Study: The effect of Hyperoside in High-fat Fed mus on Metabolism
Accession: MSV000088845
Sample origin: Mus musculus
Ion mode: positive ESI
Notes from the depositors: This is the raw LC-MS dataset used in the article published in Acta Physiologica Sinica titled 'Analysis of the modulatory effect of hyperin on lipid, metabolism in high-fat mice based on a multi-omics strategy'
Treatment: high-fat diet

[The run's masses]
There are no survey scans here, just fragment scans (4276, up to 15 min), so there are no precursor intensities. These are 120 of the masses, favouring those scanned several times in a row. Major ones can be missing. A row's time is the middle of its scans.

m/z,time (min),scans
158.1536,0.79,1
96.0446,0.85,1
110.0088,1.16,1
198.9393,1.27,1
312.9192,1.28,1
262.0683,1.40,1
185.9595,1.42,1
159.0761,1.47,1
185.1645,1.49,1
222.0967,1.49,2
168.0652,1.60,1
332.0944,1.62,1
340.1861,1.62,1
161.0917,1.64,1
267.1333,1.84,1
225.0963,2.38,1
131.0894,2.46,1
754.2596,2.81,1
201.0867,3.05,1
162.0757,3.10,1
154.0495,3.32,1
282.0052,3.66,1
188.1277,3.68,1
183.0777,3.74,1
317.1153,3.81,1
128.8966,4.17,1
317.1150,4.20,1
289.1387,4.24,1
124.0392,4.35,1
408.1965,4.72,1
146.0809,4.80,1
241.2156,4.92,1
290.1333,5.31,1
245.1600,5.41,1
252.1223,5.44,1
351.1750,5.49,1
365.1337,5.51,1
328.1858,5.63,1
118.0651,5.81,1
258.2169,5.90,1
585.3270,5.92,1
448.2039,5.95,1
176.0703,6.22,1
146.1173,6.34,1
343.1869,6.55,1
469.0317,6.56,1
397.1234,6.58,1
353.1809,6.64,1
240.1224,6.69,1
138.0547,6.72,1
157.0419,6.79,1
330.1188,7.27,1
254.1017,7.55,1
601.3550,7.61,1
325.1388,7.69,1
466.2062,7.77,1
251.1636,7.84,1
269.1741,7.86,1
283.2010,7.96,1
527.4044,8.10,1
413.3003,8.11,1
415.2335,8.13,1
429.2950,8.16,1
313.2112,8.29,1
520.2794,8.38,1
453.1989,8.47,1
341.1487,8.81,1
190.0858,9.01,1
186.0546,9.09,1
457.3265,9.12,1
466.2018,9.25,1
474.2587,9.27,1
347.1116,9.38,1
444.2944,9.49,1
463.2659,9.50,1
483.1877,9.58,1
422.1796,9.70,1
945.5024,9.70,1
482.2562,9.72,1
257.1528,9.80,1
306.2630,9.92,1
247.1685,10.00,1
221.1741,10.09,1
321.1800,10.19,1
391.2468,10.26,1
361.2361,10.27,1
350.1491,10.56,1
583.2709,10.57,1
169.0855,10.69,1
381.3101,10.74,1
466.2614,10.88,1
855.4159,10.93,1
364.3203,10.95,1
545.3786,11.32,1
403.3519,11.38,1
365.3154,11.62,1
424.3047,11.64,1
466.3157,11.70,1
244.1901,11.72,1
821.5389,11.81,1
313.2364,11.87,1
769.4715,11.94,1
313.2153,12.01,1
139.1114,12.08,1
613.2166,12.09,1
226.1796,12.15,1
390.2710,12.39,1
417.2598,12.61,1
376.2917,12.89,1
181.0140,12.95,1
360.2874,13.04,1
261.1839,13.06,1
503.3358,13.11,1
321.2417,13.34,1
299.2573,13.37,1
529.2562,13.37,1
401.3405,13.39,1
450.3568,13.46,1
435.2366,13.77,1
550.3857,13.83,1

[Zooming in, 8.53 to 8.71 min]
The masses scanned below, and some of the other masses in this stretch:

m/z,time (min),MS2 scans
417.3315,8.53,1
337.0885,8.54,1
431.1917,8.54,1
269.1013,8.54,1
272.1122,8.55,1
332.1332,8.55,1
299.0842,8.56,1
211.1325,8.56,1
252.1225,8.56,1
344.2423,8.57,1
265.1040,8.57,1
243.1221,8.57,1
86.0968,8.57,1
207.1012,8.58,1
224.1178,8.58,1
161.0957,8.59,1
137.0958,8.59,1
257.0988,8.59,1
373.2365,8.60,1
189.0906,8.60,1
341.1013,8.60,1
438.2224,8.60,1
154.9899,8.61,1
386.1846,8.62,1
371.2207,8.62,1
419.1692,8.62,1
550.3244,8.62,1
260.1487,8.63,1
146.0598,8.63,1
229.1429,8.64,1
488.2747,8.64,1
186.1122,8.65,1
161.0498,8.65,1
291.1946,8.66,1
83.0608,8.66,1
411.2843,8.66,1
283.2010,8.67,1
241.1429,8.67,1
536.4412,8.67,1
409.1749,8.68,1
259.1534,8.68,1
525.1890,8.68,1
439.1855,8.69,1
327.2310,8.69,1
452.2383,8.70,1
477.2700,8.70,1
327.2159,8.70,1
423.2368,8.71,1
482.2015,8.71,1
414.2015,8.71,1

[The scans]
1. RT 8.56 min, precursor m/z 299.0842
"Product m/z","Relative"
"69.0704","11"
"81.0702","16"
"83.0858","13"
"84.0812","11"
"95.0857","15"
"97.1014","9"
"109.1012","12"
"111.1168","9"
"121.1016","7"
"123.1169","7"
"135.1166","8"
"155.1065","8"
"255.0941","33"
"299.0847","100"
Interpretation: Mass differences fit CO2 to 255.0941. Small ions: 97.1014 C7H13+, 95.0857 C7H11+, 84.0812 C5H10N+, 83.0858 C6H11+, 81.0702 C6H9+, 69.0704 C5H9+.

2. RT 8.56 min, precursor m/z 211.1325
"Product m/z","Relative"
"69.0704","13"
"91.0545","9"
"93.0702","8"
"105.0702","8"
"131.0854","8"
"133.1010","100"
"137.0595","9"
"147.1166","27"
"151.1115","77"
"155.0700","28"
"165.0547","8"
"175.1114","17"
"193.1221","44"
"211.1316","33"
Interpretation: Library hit: Jasmonic acid; C12H18O3; [M+H]+; C(=O)(O)CC1CCC(=O)C1CC=CCC.
Peak assignments: 69.0704: C5H9+ (*CC=CCC); 91.0545: C7H7+; 93.0702: C7H9+; 105.0702: C8H9+; 131.0854: C10H11+; 133.1010: C10H13+ loss of C2H6O3; 137.0595: C8H9O2+ loss of C4H10O; 147.1166: C11H15+ loss of CH2O2 + H2O; 151.1115: C10H15O+ (*C1CCC(=O)C1CC=CCC); 155.0700: C8H11O3+ (*CC1C(=O)CCC1CC(=O)O); 175.1114: C12H15O+ loss of 2 H2O; 193.1221: C12H17O2+ loss of H2O; 211.1316: precursor

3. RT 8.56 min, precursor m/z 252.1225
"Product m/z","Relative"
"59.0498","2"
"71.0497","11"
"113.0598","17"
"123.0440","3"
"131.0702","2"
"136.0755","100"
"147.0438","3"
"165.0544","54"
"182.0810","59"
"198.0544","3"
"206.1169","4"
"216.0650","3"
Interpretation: [M+H]+, C13H17NO4, CCCC(=O)NC(Cc1ccc(O)cc1)C(=O)O, Tyr-C4:0 [level 2].
Peak assignments: 71.0497: C4H7O+ (*C(=O)CCC); 123.0440: C7H7O2+; 136.0755: C8H10NO+ tyrosine immonium; 147.0438: C9H7O2+; 165.0544: C9H9O3+ (*C(Cc1ccc(O)cc1)C(=O)O); 182.0810: C9H12NO3+ (*NC(Cc1ccc(O)cc1)C(=O)O); 206.1169: C12H16NO2+ loss of CH2O2

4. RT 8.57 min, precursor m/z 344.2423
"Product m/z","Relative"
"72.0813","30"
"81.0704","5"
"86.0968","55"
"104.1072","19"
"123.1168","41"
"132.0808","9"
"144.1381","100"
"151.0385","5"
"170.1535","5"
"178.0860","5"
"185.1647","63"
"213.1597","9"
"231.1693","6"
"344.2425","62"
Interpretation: Ion formula probably C18H34NO5+. This spectrum alone may not be enough to confirm it. Confidence 0.67.
Peak assignments: 81.0704: C6H9+; 123.1168: C9H15+; 151.0385: C8H7O3+; 170.1535: C10H20NO+; 178.0860: C10H12NO2+; 344.2425: precursor

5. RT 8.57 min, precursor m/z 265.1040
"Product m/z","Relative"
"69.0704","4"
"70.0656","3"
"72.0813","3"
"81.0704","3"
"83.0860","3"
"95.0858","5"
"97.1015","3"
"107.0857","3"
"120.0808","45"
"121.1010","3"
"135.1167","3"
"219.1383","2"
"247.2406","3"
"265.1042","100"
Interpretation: Small ions: 135.1167 C10H15+, 121.1010 C9H13+, 107.0857 C8H11+, 97.1015 C7H13+, 95.0858 C7H11+, 83.0860 C6H11+, 70.0656 C4H8N+.

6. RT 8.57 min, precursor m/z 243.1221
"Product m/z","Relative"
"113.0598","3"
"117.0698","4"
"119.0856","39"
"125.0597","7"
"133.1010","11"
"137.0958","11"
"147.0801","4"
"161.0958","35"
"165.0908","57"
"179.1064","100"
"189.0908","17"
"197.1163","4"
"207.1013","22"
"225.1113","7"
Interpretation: C12H19O5+; most likely C12H18O5 as [M+H]+. No structure assigned. Confidence 0.88.
Peak assignments: 119.0856: C9H11+; 125.0597: C7H9O2+; 133.1010: C10H13+; 137.0958: C9H13O+; 161.0958: C11H13O+; 165.0908: C10H13O2+ loss of C2H6O3; 179.1064: C11H15O2+ loss of CH2O2 + H2O; 189.0908: C12H13O2+ loss of 3 H2O; 197.1163: C11H17O3+ loss of CH2O2; 207.1013: C12H15O3+ loss of 2 H2O; 225.1113: C12H17O4+ loss of H2O

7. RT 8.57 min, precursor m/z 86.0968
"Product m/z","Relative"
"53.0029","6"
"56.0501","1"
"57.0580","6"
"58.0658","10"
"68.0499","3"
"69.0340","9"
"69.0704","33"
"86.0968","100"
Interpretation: Mass differences fit NH3 to 69.0704, C2H4 to 58.0658.

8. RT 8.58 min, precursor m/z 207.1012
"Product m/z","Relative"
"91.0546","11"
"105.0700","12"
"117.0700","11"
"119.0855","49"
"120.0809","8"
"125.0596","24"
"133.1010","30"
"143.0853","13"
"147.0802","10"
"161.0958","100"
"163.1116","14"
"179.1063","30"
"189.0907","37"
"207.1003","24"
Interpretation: Elutes with scan 6, and the two masses fit one molecule, C12H18O5, as [M+H]+ there and [M+H-2H2O]+ here. So this ion is probably C12H15O3+.
Peak assignments: 91.0546: C7H7+; 105.0700: C8H9+; 117.0700: C9H9+ loss of C3H6O3; 119.0855: C9H11+ loss of C3H4O3; 125.0596: C7H9O2+ loss of C5H6O; 133.1010: C10H13+ loss of C2H2O3; 143.0853: C11H11+ loss of CH2O2 + H2O; 147.0802: C10H11O+ loss of C2H4O2; 161.0958: C11H13O+ loss of CH2O2; 163.1116: C11H15O+ loss of CO2; 179.1063: C11H15O2+ loss of CO; 189.0907: C12H13O2+ loss of H2O; 207.1003: precursor

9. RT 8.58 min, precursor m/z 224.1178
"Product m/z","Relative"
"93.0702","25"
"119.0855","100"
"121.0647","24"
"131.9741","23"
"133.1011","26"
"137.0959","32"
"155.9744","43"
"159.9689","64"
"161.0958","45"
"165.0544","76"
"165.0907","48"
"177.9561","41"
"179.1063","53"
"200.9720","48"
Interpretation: Small ions: 119.0855 C9H11+, 93.0702 C7H9+.

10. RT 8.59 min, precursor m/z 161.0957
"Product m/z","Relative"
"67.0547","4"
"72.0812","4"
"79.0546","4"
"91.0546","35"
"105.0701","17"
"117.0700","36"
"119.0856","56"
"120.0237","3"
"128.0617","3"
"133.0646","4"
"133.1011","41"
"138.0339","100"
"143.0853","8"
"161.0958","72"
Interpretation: Ion formula C11H13O+; adduct and structure open. Confidence 1.00.
Peak assignments: 91.0546: C7H7+ loss of C4H6O; 105.0701: C8H9+ loss of C3H4O; 117.0700: C9H9+ loss of C2H4O; 119.0856: C9H11+ loss of C2H2O; 133.0646: C9H9O+ loss of C2H4; 133.1011: C10H13+ loss of CO; 143.0853: C11H11+ loss of H2O; 161.0958: precursor

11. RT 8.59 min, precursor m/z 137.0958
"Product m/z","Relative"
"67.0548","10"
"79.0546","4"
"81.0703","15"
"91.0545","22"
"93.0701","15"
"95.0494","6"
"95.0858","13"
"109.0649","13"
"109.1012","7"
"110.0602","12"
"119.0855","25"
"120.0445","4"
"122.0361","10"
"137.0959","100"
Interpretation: Ion formula C9H13O+; adduct and structure open. Confidence 1.00.
Peak assignments: 67.0548: C5H7+ loss of C4H6O; 79.0546: C6H7+ loss of C3H6O; 81.0703: C6H9+ loss of C3H4O; 91.0545: C7H7+ loss of C2H6O; 93.0701: C7H9+ loss of C2H4O; 95.0494: C6H7O+ loss of C3H6; 95.0858: C7H11+ loss of C2H2O; 109.0649: C7H9O+ loss of C2H4; 109.1012: C8H13+ loss of CO; 119.0855: C9H11+ loss of H2O; 137.0959: precursor

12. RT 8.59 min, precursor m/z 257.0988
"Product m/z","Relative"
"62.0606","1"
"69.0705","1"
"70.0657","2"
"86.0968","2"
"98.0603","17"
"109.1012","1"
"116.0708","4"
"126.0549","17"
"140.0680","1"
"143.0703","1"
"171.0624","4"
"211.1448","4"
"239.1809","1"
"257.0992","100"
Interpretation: Small ions: 143.0703 C7H11O3+, 126.0549 C6H8NO2+.

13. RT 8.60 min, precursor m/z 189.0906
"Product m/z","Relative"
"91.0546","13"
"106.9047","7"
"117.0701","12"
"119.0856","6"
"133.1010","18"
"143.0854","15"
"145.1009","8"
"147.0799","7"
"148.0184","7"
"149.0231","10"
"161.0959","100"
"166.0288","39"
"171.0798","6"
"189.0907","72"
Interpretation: Ion formula C12H13O2+; adduct and structure open. Confidence 1.00.
Peak assignments: 91.0546: C7H7+ loss of C5H6O2; 117.0701: C9H9+ loss of C3H4O2; 119.0856: C9H11+ loss of C3H2O2; 133.1010: C10H13+ loss of C2O2; 143.0854: C11H11+ loss of CH2O2; 145.1009: C11H13+ loss of CO2; 147.0799: C10H11O+ loss of C2H2O; 161.0959: C11H13O+ loss of CO; 171.0798: C12H11O+ loss of H2O; 189.0907: precursor
Candidates for C12H14O3 [M+H-H2O]+, with the chance of each: 0.07 7-(5-oxocyclopenten-1-yl)hept-5-ynoic acid, O=C(O)CCCC#CCC1=CCCC1=O; 0.03 9-butylidene-8,10-dioxatricyclo[4.3.1.01,6]dec-4-en-7-one, CCCC=C1OC(=O)C23C=CCCC12O3; 0.90 none of these

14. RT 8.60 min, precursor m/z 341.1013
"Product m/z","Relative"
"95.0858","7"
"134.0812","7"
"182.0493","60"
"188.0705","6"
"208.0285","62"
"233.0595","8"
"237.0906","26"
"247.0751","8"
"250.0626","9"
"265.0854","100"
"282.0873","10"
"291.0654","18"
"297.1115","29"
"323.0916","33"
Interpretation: C19H17O6+; most likely C19H16O6 as [M+H]+. No structure assigned. Confidence 0.91.
Peak assignments: 95.0858: C7H11+; 233.0595: C16H9O2+; 237.0906: C16H13O2+; 247.0751: C17H11O2+ loss of C2H6O4; 265.0854: C17H13O3+ loss of C2H4O3; 291.0654: C18H11O4+; 297.1115: C18H17O4+ loss of CO2; 323.0916: C19H15O5+ loss of H2O

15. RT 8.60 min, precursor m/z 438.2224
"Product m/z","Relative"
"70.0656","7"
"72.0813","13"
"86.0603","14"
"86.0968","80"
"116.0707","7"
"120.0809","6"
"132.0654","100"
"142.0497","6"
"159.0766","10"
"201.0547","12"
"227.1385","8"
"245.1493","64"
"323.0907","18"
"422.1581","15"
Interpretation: Small ions: 159.0766 C6H11N2O3+, 142.0497 C6H8NO3+, 132.0654 C5H10NO3+, 120.0809 C8H10N+, 116.0707 C5H10NO2+, 86.0968 C5H12N+, 86.0603 C4H8NO+. Tentative formulas, best first: C21H32N3O7+, score 0.43.

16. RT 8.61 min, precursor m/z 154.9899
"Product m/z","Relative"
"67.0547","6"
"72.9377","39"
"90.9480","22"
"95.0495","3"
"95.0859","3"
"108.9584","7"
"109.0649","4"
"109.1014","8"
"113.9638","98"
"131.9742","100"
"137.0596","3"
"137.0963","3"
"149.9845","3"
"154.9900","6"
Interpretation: Reads as inorganic or metal-containing ion. Confidence 0.80.

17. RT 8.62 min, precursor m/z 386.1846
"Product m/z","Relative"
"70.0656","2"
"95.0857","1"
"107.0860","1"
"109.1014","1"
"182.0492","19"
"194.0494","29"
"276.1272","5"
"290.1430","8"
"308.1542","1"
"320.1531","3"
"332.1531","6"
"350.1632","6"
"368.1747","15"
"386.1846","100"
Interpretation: Mass differences fit H2O to 368.1747, 2 H2O to 350.1632, 3 H2O to 332.1531. Tentative formulas, best first: C15H34NO6P2+, score 0.37.

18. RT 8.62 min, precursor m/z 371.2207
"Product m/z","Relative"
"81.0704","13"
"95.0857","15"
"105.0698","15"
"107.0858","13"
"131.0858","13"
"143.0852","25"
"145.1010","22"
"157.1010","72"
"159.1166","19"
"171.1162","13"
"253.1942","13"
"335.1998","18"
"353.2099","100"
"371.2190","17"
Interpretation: Ion formula C23H31O4+; adduct and structure open. Confidence 1.00. Class: Steroids and steroid derivatives.
Peak assignments: 81.0704: C6H9+; 95.0857: C7H11+; 105.0698: C8H9+; 107.0858: C8H11+; 131.0858: C10H11+; 143.0852: C11H11+; 145.1010: C11H13+; 157.1010: C12H13+; 159.1166: C12H15+; 171.1162: C13H15+; 253.1942: C19H25+; 335.1998: C23H27O2+ loss of 2 H2O; 371.2190: precursor

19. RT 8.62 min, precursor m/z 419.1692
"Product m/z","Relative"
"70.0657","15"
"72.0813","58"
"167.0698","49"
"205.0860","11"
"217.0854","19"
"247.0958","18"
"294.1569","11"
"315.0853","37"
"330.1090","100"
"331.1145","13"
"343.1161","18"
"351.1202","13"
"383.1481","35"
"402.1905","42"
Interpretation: Mass differences fit 2 H2O to 383.1481.

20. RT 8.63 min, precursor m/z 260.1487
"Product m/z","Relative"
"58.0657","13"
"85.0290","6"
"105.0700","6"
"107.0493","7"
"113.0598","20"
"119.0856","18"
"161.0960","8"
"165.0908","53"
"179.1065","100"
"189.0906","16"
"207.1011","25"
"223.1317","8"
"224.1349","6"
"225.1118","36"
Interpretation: Elutes with scan 6, and together they fit one molecule, C12H18O5, as [M+H]+ there and [M+NH4]+ here. That would make the ion C12H22NO5+.
Peak assignments: 85.0290: C4H5O2+; 105.0700: C8H9+; 107.0493: C7H7O+; 113.0598: C6H9O2+; 119.0856: C9H11+; 161.0960: C11H13O+; 165.0908: C10H13O2+; 179.1065: C11H15O2+; 189.0906: C12H13O2+; 207.1011: C12H15O3+ loss of 2 H2O + NH3; 225.1118: C12H17O4+ loss of H2O + NH3

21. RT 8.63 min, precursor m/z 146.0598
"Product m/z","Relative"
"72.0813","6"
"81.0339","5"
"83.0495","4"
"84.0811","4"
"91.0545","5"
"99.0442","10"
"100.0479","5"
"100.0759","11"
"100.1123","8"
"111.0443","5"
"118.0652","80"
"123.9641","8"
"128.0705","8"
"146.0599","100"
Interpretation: Ion formula C9H8NO+; adduct and structure open. Confidence 0.99.
Peak assignments: 81.0339: C5H5O+ loss of C4H3N; 91.0545: C7H7+ loss of C2HNO; 118.0652: C8H8N+ loss of CO; 146.0599: precursor

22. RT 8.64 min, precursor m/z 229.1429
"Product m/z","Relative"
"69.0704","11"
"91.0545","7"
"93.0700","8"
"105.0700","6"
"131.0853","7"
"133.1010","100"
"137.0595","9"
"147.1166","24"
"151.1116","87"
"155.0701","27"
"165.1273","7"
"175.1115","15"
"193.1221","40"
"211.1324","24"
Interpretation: C12H21O4+; most likely C12H20O4 as [M+H]+. No structure assigned. Confidence 0.93.
Peak assignments: 69.0704: C5H9+; 91.0545: C7H7+; 93.0700: C7H9+; 105.0700: C8H9+; 131.0853: C10H11+; 133.1010: C10H13+; 147.1166: C11H15+; 151.1116: C10H15O+ loss of C2H6O3; 155.0701: C8H11O3+ loss of C4H10O; 165.1273: C11H17O+ loss of CH2O2 + H2O; 175.1115: C12H15O+ loss of 3 H2O; 193.1221: C12H17O2+ loss of 2 H2O; 211.1324: C12H19O3+ loss of H2O
Candidates for C12H20O4 [M+H]+, with the chance of each: 0.09 11-hydroxy-9,10-dihydrojasmonic acid, CC(O)CCCC1C(=O)CCC1CC(=O)O; 0.06 12-hydroxy-9,10-dihydrojasmonic acid, O=C(O)CC1CCC(=O)C1CCCCCO; 0.03 CCC(O)CCC1C(=O)CCC1CC(=O)O (in silico); 0.82 none of these

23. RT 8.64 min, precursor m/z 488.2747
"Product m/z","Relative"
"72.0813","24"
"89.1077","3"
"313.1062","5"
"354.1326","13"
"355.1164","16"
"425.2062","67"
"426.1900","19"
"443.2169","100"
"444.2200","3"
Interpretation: Mass differences fit C2H7N to 443.2169. Tentative formulas, best first: C26H38N3O6+, score 0.23.

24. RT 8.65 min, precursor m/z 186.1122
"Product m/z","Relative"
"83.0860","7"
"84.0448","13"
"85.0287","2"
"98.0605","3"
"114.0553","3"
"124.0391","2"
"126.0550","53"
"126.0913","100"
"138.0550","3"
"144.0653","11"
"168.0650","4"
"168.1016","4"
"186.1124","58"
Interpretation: Ion formula C9H16NO3+; adduct and structure open. Confidence 0.98.
Peak assignments: 83.0860: C6H11+; 84.0448: C4H6NO+; 126.0550: C6H8NO2+ loss of C3H8O; 126.0913: C7H12NO+ loss of C2H4O2; 144.0653: C6H10NO3+ loss of C3H6; 168.1016: C9H14NO2+ loss of H2O; 186.1124: precursor

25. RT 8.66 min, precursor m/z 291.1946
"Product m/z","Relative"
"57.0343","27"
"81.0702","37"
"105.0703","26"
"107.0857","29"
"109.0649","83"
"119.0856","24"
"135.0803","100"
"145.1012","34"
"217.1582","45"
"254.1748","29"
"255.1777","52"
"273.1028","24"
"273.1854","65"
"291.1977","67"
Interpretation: Mass differences fit H2O to 273.1854. Small ions: 145.1012 C11H13+, 135.0803 C9H11O+, 119.0856 C9H11+, 109.0649 C7H9O+, 107.0857 C8H11+, 105.0703 C8H9+, 81.0702 C6H9+.

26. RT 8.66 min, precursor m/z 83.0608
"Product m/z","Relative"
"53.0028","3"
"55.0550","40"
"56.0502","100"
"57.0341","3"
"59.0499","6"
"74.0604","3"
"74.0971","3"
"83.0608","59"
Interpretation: C4H7N2+; most likely C4H6N2 as [M+H]+. No structure assigned. Confidence 0.72.
Peak assignments: 56.0502: C3H6N+ loss of HCN; 83.0608: precursor
Candidates for C4H6N2 [M+H]+, with the chance of each: 0.23 Fomepizole, Cc1cn[nH]c1; 0.06 4-methylimidazole, Cc1cnc[nH]1; 0.05 1-Methylimidazole, Cn1ccnc1; 0.04 2-Methylimidazole, Cc1ncc[nH]1; 0.62 none of these

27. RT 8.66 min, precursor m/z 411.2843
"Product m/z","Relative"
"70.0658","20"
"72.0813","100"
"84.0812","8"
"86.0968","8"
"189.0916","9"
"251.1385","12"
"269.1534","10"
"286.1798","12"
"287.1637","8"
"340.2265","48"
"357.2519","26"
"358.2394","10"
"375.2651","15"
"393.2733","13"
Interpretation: Ion formula probably C22H39N2O5+. This spectrum alone may not be enough to confirm it. Confidence 0.62.
Peak assignments: 70.0658: C4H8N+; 72.0813: C4H10N+; 84.0812: C5H10N+; 86.0968: C5H12N+; 189.0916: C12H13O2+; 251.1385: C13H19N2O3+; 340.2265: C22H30NO2+; 375.2651: C22H35N2O3+ loss of 2 H2O

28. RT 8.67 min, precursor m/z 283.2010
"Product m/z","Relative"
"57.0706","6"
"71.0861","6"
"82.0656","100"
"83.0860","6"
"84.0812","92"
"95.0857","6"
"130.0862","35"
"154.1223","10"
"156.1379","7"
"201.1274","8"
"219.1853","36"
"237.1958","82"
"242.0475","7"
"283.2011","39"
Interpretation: Ion formula C15H27N2O3+; adduct and structure open. Confidence 0.96.
Peak assignments: 57.0706: C4H9+; 71.0861: C5H11+; 82.0656: C5H8N+; 83.0860: C6H11+; 84.0812: C5H10N+; 95.0857: C7H11+; 130.0862: C6H12NO2+; 154.1223: C9H16NO+; 156.1379: C9H18NO+; 201.1274: C14H17O+; 219.1853: C14H23N2+ loss of CH2O2 + H2O; 237.1958: C14H25N2O+ loss of CH2O2; 283.2011: precursor

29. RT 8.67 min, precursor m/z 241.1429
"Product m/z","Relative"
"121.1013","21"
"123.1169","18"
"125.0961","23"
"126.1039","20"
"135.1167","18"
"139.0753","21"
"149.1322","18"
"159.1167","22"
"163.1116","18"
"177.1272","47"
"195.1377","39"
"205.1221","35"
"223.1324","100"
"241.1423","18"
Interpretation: C13H21O4+; most likely C13H20O4 as [M+H]+. No structure assigned. Confidence 0.96.
Peak assignments: 121.1013: C9H13+; 123.1169: C9H15+; 125.0961: C8H13O+; 135.1167: C10H15+; 139.0753: C8H11O2+; 149.1322: C11H17+ loss of C2H4O4; 159.1167: C12H15+; 163.1116: C11H15O+ loss of C2H6O3; 177.1272: C12H17O+ loss of CH2O2 + H2O; 195.1377: C12H19O2+ loss of CH2O2; 205.1221: C13H17O2+ loss of 2 H2O; 223.1324: C13H19O3+ loss of H2O; 241.1423: precursor

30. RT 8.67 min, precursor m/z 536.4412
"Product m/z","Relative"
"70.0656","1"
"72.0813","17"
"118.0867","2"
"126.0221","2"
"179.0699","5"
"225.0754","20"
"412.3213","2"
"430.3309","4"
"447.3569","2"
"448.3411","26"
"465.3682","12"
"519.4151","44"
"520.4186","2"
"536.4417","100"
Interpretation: C31H58N3O4+; most likely C31H57N3O4 as [M+H]+. No structure assigned. Confidence 0.93.
Peak assignments: 72.0813: C4H10N+; 118.0867: C5H12NO2+; 179.0699: C10H11O3+; 447.3569: C27H47N2O3+ loss of C4H11NO; 448.3411: C27H46NO4+ loss of C4H12N2; 465.3682: C27H49N2O4+ loss of C4H9N; 519.4151: C31H55N2O4+ loss of NH3; 536.4417: precursor
Candidates for C31H57N3O4 [M+H]+, with the chance of each: 0.16 CC(CCC(=O)NCCCNCCCCN)C1CCC2C3C(O)C(O)C4CC(O)CCC4(C)C3CCC12C (in silico); 0.03 Spermidine-CA, CC(CCC(=O)NCCCNCCCCN)C1CCC2C3C(O)CC4CC(O)CCC4(C)C3CC(O)C12C (in silico); 0.81 none of these

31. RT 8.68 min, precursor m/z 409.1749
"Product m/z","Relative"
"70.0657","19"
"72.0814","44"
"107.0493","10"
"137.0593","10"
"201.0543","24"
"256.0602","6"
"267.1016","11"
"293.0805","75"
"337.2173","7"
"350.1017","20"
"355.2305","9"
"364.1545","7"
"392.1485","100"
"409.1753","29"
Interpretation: C23H25N2O5+; most likely C23H24N2O5 as [M+H]+. No structure assigned. Confidence 0.80.
Peak assignments: 70.0657: C4H8N+; 72.0814: C4H10N+; 107.0493: C7H7O+; 137.0593: C8H9O2+; 201.0543: C12H9O3+; 256.0602: C14H10NO4+; 267.1016: C17H15O3+; 293.0805: C18H13O4+; 350.1017: C20H16NO5+ loss of C3H9N; 364.1545: C22H22NO4+ loss of CH3NO; 392.1485: C23H22NO5+ loss of NH3; 409.1753: precursor

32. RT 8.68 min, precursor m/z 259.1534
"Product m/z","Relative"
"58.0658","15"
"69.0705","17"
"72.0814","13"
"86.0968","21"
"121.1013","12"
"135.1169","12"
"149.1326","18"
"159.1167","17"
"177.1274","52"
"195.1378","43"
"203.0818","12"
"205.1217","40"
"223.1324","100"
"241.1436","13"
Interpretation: Formula only (level 4): C13H22O5, [M+H]+.
Peak assignments: 69.0705: C5H9+; 121.1013: C9H13+; 135.1169: C10H15+; 149.1326: C11H17+; 159.1167: C12H15+; 177.1274: C12H17O+; 195.1378: C12H19O2+ loss of CH2O2 + H2O; 205.1217: C13H17O2+ loss of 3 H2O; 223.1324: C13H19O3+ loss of 2 H2O; 241.1436: C13H21O4+ loss of H2O

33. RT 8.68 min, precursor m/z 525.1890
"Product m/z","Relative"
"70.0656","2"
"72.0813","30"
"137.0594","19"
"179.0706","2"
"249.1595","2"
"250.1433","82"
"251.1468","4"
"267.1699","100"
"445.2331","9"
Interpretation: C24H33N2O9S+; most likely C24H32N2O9S as [M+H]+. No structure assigned. Confidence 0.93.
Peak assignments: 72.0813: C4H10N+; 137.0594: C8H9O2+; 250.1433: C14H20NO3+; 267.1699: C14H23N2O3+; 445.2331: C24H33N2O6+ loss of SO3
Candidates for C24H32N2O9S [M+H]+, with the chance of each: 0.22 COc1cc(CCC(=O)NCCCCNC(=O)CCc2ccc(OS(=O)(=O)O)c(OC)c2)ccc1O (in silico); 0.78 none of these

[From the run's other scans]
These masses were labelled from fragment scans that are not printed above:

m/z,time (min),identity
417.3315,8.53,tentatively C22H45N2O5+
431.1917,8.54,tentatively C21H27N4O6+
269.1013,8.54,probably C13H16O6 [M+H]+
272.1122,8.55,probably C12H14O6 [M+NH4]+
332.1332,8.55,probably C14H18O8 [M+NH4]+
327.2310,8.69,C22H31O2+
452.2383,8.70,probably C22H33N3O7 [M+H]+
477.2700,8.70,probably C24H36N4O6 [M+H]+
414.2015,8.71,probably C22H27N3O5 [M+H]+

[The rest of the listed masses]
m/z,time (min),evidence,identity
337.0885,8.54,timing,probably [M+Na]+ of the molecule that gives 332.1332 (C14H18O8)
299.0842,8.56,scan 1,unknown
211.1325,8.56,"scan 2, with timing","putatively Jasmonic acid, C12H18O3 [M+H]+, though it may just be [M+H-H2O]+ of the molecule that gives 229.1429 (C12H20O4)"
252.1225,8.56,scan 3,"putatively Tyr-C4:0, C13H17NO4 [M+H]+"
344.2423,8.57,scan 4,tentatively C18H34NO5+
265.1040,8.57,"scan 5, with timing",probably [M+Na]+ of the molecule that gives 243.1221 (C12H18O5)
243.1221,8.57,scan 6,probably C12H18O5 [M+H]+
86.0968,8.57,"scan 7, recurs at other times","unknown (perhaps background, or a peak's tail)"
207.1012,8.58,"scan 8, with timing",probably [M+H-2H2O]+ of the molecule that gives 243.1221 (C12H18O5)
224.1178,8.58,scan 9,unknown
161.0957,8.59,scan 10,C11H13O+
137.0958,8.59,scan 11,C9H13O+
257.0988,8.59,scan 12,unknown
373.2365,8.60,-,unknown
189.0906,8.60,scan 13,C12H13O2+
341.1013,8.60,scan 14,probably C19H16O6 [M+H]+
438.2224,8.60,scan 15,unknown
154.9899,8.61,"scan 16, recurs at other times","probably an inorganic or metal-containing ion (perhaps background, or a peak's tail)"
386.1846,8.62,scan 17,unknown
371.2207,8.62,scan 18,C23H31O4+
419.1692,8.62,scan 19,unknown
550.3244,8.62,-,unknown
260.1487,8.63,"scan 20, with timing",probably [M+NH4]+ of the molecule that gives 243.1221 (C12H18O5)
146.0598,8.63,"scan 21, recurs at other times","C9H8NO+ (perhaps background, or a peak's tail)"
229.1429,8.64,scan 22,probably C12H20O4 [M+H]+
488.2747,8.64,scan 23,unknown
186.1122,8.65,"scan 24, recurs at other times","C9H16NO3+ (perhaps background, or a peak's tail)"
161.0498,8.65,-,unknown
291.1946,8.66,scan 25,unknown
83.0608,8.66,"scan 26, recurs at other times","probably C4H6N2 [M+H]+ (perhaps background, or a peak's tail)"
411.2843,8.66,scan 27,tentatively C22H39N2O5+
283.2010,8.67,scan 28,C15H27N2O3+
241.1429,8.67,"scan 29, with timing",probably [M+H-H2O]+ of the molecule that gives 259.1534 (C13H22O5)
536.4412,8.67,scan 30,probably C31H57N3O4 [M+H]+
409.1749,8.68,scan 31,probably C23H24N2O5 [M+H]+
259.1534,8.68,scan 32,probably C13H22O5 [M+H]+
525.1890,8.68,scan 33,probably C24H32N2O9S [M+H]+
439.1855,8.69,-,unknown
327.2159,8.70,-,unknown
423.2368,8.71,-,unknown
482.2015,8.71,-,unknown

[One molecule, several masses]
- At 8.55 min, 2 masses probably come from one molecule, C14H18O8: 332.1332 [M+NH4]+ and 337.0885 [M+Na]+.
- At 8.57 min, 4 masses probably come from one molecule, C12H18O5: 243.1221 [M+H]+, 265.1040 [M+Na]+, 260.1487 [M+NH4]+ and 207.1012 [M+H-2H2O]+.
- At 8.68 min, 2 masses probably come from one molecule, C13H22O5: 259.1534 [M+H]+ and 241.1429 [M+H-H2O]+.